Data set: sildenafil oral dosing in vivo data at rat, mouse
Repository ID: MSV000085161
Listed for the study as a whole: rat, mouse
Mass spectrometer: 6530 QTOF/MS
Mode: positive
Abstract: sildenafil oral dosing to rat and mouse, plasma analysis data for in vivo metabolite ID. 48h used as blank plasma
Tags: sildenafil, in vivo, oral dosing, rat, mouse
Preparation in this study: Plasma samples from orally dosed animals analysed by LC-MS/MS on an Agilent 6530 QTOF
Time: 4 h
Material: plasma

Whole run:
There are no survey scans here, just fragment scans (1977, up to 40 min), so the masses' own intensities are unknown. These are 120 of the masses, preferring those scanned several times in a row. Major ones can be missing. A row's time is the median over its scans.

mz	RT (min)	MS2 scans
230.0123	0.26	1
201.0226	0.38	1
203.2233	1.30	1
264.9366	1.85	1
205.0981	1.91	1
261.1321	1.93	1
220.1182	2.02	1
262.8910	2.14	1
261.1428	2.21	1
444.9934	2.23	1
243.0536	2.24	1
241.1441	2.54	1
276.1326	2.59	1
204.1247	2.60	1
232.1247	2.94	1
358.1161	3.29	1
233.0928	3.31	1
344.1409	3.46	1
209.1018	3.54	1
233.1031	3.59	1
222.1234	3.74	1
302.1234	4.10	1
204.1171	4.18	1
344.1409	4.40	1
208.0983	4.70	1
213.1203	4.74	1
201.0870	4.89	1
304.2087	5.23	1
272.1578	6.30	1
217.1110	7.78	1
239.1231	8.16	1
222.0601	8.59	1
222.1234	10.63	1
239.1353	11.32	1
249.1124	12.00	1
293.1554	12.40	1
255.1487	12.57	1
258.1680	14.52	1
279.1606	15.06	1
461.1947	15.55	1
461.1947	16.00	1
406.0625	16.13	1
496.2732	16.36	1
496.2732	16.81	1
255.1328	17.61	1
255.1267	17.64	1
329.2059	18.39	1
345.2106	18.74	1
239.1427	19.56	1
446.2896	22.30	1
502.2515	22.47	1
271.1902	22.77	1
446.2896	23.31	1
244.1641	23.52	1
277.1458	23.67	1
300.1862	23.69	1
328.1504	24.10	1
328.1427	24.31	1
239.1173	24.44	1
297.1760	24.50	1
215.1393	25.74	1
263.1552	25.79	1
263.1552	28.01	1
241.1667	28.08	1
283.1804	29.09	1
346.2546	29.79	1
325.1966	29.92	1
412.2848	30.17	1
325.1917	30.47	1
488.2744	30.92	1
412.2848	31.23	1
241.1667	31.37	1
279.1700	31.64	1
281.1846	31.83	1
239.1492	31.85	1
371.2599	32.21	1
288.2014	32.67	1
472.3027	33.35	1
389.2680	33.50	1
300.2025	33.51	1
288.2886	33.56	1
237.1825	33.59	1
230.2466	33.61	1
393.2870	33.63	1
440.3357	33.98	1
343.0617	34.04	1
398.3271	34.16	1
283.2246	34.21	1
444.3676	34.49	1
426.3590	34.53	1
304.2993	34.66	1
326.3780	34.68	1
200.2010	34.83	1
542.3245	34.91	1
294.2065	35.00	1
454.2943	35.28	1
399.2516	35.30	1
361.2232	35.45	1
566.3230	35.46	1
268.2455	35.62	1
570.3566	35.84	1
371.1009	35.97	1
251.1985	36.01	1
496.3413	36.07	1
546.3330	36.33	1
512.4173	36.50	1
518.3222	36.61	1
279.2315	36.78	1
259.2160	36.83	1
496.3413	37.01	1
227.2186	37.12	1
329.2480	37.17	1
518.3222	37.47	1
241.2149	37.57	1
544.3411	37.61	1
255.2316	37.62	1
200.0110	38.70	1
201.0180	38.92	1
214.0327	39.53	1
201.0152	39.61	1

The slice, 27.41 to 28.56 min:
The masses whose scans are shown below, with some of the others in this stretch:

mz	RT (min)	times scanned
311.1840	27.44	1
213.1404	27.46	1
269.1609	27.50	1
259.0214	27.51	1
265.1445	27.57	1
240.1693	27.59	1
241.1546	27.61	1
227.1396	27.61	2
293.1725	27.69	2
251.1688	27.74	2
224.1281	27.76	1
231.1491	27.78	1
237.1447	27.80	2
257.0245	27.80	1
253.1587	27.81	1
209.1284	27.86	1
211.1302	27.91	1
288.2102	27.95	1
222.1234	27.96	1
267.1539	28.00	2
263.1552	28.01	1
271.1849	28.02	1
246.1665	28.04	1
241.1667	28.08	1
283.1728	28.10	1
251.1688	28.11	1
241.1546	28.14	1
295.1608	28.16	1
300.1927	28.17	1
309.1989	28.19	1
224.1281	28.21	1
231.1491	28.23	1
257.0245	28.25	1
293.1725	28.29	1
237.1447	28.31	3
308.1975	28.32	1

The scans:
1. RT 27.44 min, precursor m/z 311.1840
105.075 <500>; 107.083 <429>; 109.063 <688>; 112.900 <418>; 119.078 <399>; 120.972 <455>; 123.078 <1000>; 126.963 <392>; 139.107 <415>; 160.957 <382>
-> Unknown.

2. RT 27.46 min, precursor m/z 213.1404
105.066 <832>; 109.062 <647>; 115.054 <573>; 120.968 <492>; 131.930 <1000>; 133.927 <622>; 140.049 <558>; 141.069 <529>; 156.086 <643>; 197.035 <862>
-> Low-mass fragments fit 115.054 C9H7+.

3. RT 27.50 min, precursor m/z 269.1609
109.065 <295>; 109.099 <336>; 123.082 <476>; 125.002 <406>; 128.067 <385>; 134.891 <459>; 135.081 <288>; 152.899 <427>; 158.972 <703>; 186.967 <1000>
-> No confident match or formula.

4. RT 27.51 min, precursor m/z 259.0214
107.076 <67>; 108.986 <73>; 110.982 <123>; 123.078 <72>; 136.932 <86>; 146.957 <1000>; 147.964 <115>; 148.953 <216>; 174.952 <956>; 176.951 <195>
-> Reads as inorganic or metal-containing ion.

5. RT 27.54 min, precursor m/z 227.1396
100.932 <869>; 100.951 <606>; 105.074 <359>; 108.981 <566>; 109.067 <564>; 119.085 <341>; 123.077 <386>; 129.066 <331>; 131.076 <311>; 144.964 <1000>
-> Ion formula probably C11H19N2O3+. Another ion of the same compound would help confirm this. Some main peaks are unassigned, so the spectrum may be mixed.

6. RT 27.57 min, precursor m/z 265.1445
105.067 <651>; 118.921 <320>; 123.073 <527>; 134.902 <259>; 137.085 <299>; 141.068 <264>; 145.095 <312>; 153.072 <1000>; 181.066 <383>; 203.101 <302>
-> Ion formula probably C15H21O4+. Some main peaks are unassigned, so the spectrum may be mixed.

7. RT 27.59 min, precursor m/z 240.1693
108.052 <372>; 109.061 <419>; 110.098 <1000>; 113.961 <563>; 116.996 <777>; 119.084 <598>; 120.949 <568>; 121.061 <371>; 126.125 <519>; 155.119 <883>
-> Unassigned.

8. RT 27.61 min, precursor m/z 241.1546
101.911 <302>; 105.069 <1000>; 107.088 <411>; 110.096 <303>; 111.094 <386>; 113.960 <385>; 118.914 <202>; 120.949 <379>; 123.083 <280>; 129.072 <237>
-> Ion formula probably C12H21N2O3+. Some main peaks are unassigned, so the spectrum may be mixed.

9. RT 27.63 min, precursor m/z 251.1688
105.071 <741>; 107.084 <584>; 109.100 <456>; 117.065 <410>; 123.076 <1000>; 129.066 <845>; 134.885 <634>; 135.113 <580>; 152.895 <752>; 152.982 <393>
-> No annotation.

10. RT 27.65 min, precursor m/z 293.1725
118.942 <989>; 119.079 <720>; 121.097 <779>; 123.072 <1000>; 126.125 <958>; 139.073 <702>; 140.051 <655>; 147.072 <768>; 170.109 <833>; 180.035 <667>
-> Low-mass fragments fit 121.097 C4H13N2O2+.

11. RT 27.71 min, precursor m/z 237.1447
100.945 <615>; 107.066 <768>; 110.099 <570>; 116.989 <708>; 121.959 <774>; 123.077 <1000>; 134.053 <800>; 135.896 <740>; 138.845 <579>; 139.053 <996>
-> Unassigned.

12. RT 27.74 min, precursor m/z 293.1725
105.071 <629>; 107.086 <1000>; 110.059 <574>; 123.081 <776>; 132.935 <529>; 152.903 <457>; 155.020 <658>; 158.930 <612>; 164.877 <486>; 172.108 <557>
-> Low-mass fragments fit 107.086 C8H11+.

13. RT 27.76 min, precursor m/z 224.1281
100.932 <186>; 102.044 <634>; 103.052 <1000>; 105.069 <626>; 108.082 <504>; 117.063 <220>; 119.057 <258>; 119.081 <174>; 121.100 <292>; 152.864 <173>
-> Ion formula probably C12H18NO3+. Some main peaks are unassigned, so the spectrum may be mixed.

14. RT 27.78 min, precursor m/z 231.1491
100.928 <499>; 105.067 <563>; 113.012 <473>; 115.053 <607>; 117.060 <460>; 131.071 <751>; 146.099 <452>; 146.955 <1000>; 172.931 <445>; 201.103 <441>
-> Ion formula probably C14H19N2O+. Some main peaks are unassigned, so the spectrum may be mixed.

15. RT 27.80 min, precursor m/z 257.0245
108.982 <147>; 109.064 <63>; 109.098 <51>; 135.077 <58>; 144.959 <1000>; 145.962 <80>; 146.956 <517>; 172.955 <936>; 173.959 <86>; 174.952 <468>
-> Reads as inorganic or metal-containing ion.

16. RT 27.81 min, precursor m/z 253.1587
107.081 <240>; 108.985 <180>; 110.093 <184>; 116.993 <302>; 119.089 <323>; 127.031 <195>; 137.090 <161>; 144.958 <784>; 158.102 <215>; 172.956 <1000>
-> Low-mass fragments fit 107.081 C3H11N2O2+.

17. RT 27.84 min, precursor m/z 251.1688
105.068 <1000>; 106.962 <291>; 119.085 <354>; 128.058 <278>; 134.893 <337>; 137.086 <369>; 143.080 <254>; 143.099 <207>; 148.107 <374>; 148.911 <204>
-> Low-mass fragments fit 148.107 C5H14N3O2+.

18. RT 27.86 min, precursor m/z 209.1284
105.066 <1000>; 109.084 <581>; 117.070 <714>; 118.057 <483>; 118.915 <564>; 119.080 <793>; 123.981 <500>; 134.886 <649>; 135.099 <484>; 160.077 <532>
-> Ion formula probably C11H17N2O2+. Some main peaks are unassigned, so the spectrum may be mixed.

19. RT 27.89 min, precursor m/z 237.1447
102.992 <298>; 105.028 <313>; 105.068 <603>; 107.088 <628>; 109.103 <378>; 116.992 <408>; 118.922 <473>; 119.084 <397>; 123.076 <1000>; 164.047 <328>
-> Unassigned.

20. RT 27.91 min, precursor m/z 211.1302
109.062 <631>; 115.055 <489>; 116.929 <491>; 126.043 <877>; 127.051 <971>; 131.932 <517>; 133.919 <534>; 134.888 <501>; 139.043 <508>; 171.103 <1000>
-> Unknown.

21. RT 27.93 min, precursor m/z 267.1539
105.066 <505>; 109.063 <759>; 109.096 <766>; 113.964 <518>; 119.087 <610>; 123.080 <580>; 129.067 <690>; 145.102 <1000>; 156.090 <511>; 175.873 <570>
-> Low-mass fragments fit 145.102 C11H13+.

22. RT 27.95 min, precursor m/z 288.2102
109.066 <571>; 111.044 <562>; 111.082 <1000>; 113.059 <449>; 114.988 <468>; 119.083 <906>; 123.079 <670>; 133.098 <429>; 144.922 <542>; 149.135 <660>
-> Low-mass fragments fit 109.066 C7H9O+.

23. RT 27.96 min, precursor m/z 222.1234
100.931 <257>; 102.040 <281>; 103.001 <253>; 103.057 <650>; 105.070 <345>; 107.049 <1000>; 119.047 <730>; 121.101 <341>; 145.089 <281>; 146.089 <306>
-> Low-mass fragments fit 121.101 C9H13+, 105.070 C8H9+.

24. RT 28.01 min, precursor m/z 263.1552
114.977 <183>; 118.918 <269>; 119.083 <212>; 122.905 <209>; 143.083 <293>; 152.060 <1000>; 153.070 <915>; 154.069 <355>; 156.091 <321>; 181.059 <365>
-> Not annotated.

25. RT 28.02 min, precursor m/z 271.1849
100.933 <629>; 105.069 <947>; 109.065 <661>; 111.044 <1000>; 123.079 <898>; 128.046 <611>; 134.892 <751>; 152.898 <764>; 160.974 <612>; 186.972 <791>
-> Unknown.

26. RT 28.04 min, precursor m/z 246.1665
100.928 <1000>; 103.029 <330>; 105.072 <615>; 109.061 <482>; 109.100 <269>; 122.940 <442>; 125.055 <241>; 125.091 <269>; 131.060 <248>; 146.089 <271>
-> Unknown.

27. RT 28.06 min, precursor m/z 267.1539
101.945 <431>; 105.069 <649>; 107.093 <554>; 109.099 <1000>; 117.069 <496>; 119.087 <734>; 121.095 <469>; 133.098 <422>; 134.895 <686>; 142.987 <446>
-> Mass differences fit C6H10O4 to 121.095.

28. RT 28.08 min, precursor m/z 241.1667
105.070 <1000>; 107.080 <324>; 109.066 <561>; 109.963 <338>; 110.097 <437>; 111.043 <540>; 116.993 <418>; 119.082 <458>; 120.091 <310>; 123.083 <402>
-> Low-mass fragments fit 110.097 C7H12N+, 105.070 C8H9+. Ranked ion formulas (unconfirmed): C11H21N4O2+ 0.11.

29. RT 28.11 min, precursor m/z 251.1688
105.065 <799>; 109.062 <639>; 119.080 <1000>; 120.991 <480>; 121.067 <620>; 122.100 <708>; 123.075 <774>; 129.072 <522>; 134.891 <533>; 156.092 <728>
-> Low-mass fragments fit 105.065 C3H9N2O2+.

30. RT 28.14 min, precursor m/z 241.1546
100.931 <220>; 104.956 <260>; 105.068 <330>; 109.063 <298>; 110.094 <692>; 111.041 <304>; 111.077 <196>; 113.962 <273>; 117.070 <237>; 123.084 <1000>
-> Ion formula probably C12H21N2O3+. Some main peaks are unassigned, so the spectrum may be mixed.

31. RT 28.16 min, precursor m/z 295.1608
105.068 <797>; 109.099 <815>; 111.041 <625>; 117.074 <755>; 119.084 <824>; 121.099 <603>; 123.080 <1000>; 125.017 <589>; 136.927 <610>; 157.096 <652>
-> No annotation.

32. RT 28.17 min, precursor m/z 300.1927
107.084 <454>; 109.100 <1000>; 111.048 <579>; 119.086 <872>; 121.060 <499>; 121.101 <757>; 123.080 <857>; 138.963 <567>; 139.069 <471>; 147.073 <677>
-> Low-mass fragments fit 121.101 C9H13+, 119.086 C9H11+.

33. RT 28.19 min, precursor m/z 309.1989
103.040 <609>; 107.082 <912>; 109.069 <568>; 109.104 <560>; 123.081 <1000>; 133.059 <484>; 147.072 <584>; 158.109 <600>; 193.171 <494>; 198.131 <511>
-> Unassigned.

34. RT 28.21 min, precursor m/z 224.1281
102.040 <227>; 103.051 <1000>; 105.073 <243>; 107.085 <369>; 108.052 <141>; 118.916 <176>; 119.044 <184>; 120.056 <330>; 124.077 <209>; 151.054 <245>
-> Ion formula probably C12H18NO3+. Some main peaks are unassigned, so the spectrum may be mixed.

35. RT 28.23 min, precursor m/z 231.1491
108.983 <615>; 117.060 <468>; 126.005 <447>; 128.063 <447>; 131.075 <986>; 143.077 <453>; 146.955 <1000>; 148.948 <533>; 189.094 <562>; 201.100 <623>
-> Ion formula probably C14H19N2O+. Some main peaks are unassigned, so the spectrum may be mixed.

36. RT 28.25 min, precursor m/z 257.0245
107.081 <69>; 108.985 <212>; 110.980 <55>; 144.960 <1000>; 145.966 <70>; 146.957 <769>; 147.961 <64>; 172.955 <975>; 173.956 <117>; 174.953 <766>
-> Reads as inorganic or metal-containing ion.

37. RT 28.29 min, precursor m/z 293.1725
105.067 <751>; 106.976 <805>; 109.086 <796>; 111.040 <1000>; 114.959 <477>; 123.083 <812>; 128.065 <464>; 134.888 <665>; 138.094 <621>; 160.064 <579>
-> Unassigned.

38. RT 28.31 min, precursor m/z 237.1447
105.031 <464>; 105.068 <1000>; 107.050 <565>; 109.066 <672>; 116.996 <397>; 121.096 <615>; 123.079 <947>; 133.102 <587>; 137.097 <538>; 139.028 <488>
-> Not annotated.

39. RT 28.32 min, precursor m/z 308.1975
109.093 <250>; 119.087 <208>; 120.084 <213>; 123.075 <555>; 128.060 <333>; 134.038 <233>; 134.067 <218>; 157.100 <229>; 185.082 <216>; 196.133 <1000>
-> Not annotated.

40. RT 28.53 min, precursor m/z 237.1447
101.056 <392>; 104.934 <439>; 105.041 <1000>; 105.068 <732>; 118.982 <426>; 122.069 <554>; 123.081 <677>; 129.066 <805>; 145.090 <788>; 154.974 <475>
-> No annotation.

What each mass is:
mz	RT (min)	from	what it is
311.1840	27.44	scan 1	not assigned
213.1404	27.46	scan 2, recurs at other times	not assigned (perhaps background, or a peak's tail)
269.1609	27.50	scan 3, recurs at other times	not assigned (perhaps background, or a peak's tail)
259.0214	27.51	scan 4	probably an inorganic or metal-containing ion
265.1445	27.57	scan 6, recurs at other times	tentatively C15H21O4+ (the spectrum may be mixed) (perhaps background, or a peak's tail)
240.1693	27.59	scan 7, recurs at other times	not assigned (perhaps background, or a peak's tail)
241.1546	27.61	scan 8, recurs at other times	tentatively C12H21N2O3+ (the spectrum may be mixed) (perhaps background, or a peak's tail)
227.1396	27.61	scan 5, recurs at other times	tentatively C11H19N2O3+ (the spectrum may be mixed) (perhaps background, or a peak's tail)
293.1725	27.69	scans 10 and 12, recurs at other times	not assigned (perhaps background, or a peak's tail)
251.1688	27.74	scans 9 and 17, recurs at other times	not assigned (perhaps background, or a peak's tail)
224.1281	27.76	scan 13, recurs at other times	tentatively C12H18NO3+ (the spectrum may be mixed) (perhaps background, or a peak's tail)
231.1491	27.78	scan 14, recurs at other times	tentatively C14H19N2O+ (the spectrum may be mixed) (perhaps background, or a peak's tail)
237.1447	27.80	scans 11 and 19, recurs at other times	not assigned (perhaps background, or a peak's tail)
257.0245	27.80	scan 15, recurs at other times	probably an inorganic or metal-containing ion (perhaps background, or a peak's tail)
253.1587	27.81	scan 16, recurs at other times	not assigned (perhaps background, or a peak's tail)
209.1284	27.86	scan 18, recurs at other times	tentatively C11H17N2O2+ (the spectrum may be mixed) (perhaps background, or a peak's tail)
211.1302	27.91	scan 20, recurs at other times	not assigned (perhaps background, or a peak's tail)
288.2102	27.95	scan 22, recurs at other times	not assigned (perhaps background, or a peak's tail)
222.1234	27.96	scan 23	not assigned
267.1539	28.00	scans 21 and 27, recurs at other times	not assigned (perhaps background, or a peak's tail)
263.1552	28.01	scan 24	not assigned
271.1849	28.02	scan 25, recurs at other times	not assigned (perhaps background, or a peak's tail)
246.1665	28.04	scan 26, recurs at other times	not assigned (perhaps background, or a peak's tail)
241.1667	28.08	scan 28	not assigned
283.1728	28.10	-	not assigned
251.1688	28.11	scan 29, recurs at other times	not assigned (perhaps background, or a peak's tail)
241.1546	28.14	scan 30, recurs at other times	tentatively C12H21N2O3+ (the spectrum may be mixed) (perhaps background, or a peak's tail)
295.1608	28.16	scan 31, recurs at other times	not assigned (perhaps background, or a peak's tail)
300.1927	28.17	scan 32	not assigned
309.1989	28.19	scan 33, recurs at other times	not assigned (perhaps background, or a peak's tail)
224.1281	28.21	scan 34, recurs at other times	tentatively C12H18NO3+ (the spectrum may be mixed) (perhaps background, or a peak's tail)
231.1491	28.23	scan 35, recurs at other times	tentatively C14H19N2O+ (the spectrum may be mixed) (perhaps background, or a peak's tail)
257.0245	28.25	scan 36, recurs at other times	probably an inorganic or metal-containing ion (perhaps background, or a peak's tail)
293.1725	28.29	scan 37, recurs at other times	not assigned (perhaps background, or a peak's tail)
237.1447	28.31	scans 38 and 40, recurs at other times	not assigned (perhaps background, or a peak's tail)
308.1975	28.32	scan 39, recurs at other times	not assigned (perhaps background, or a peak's tail)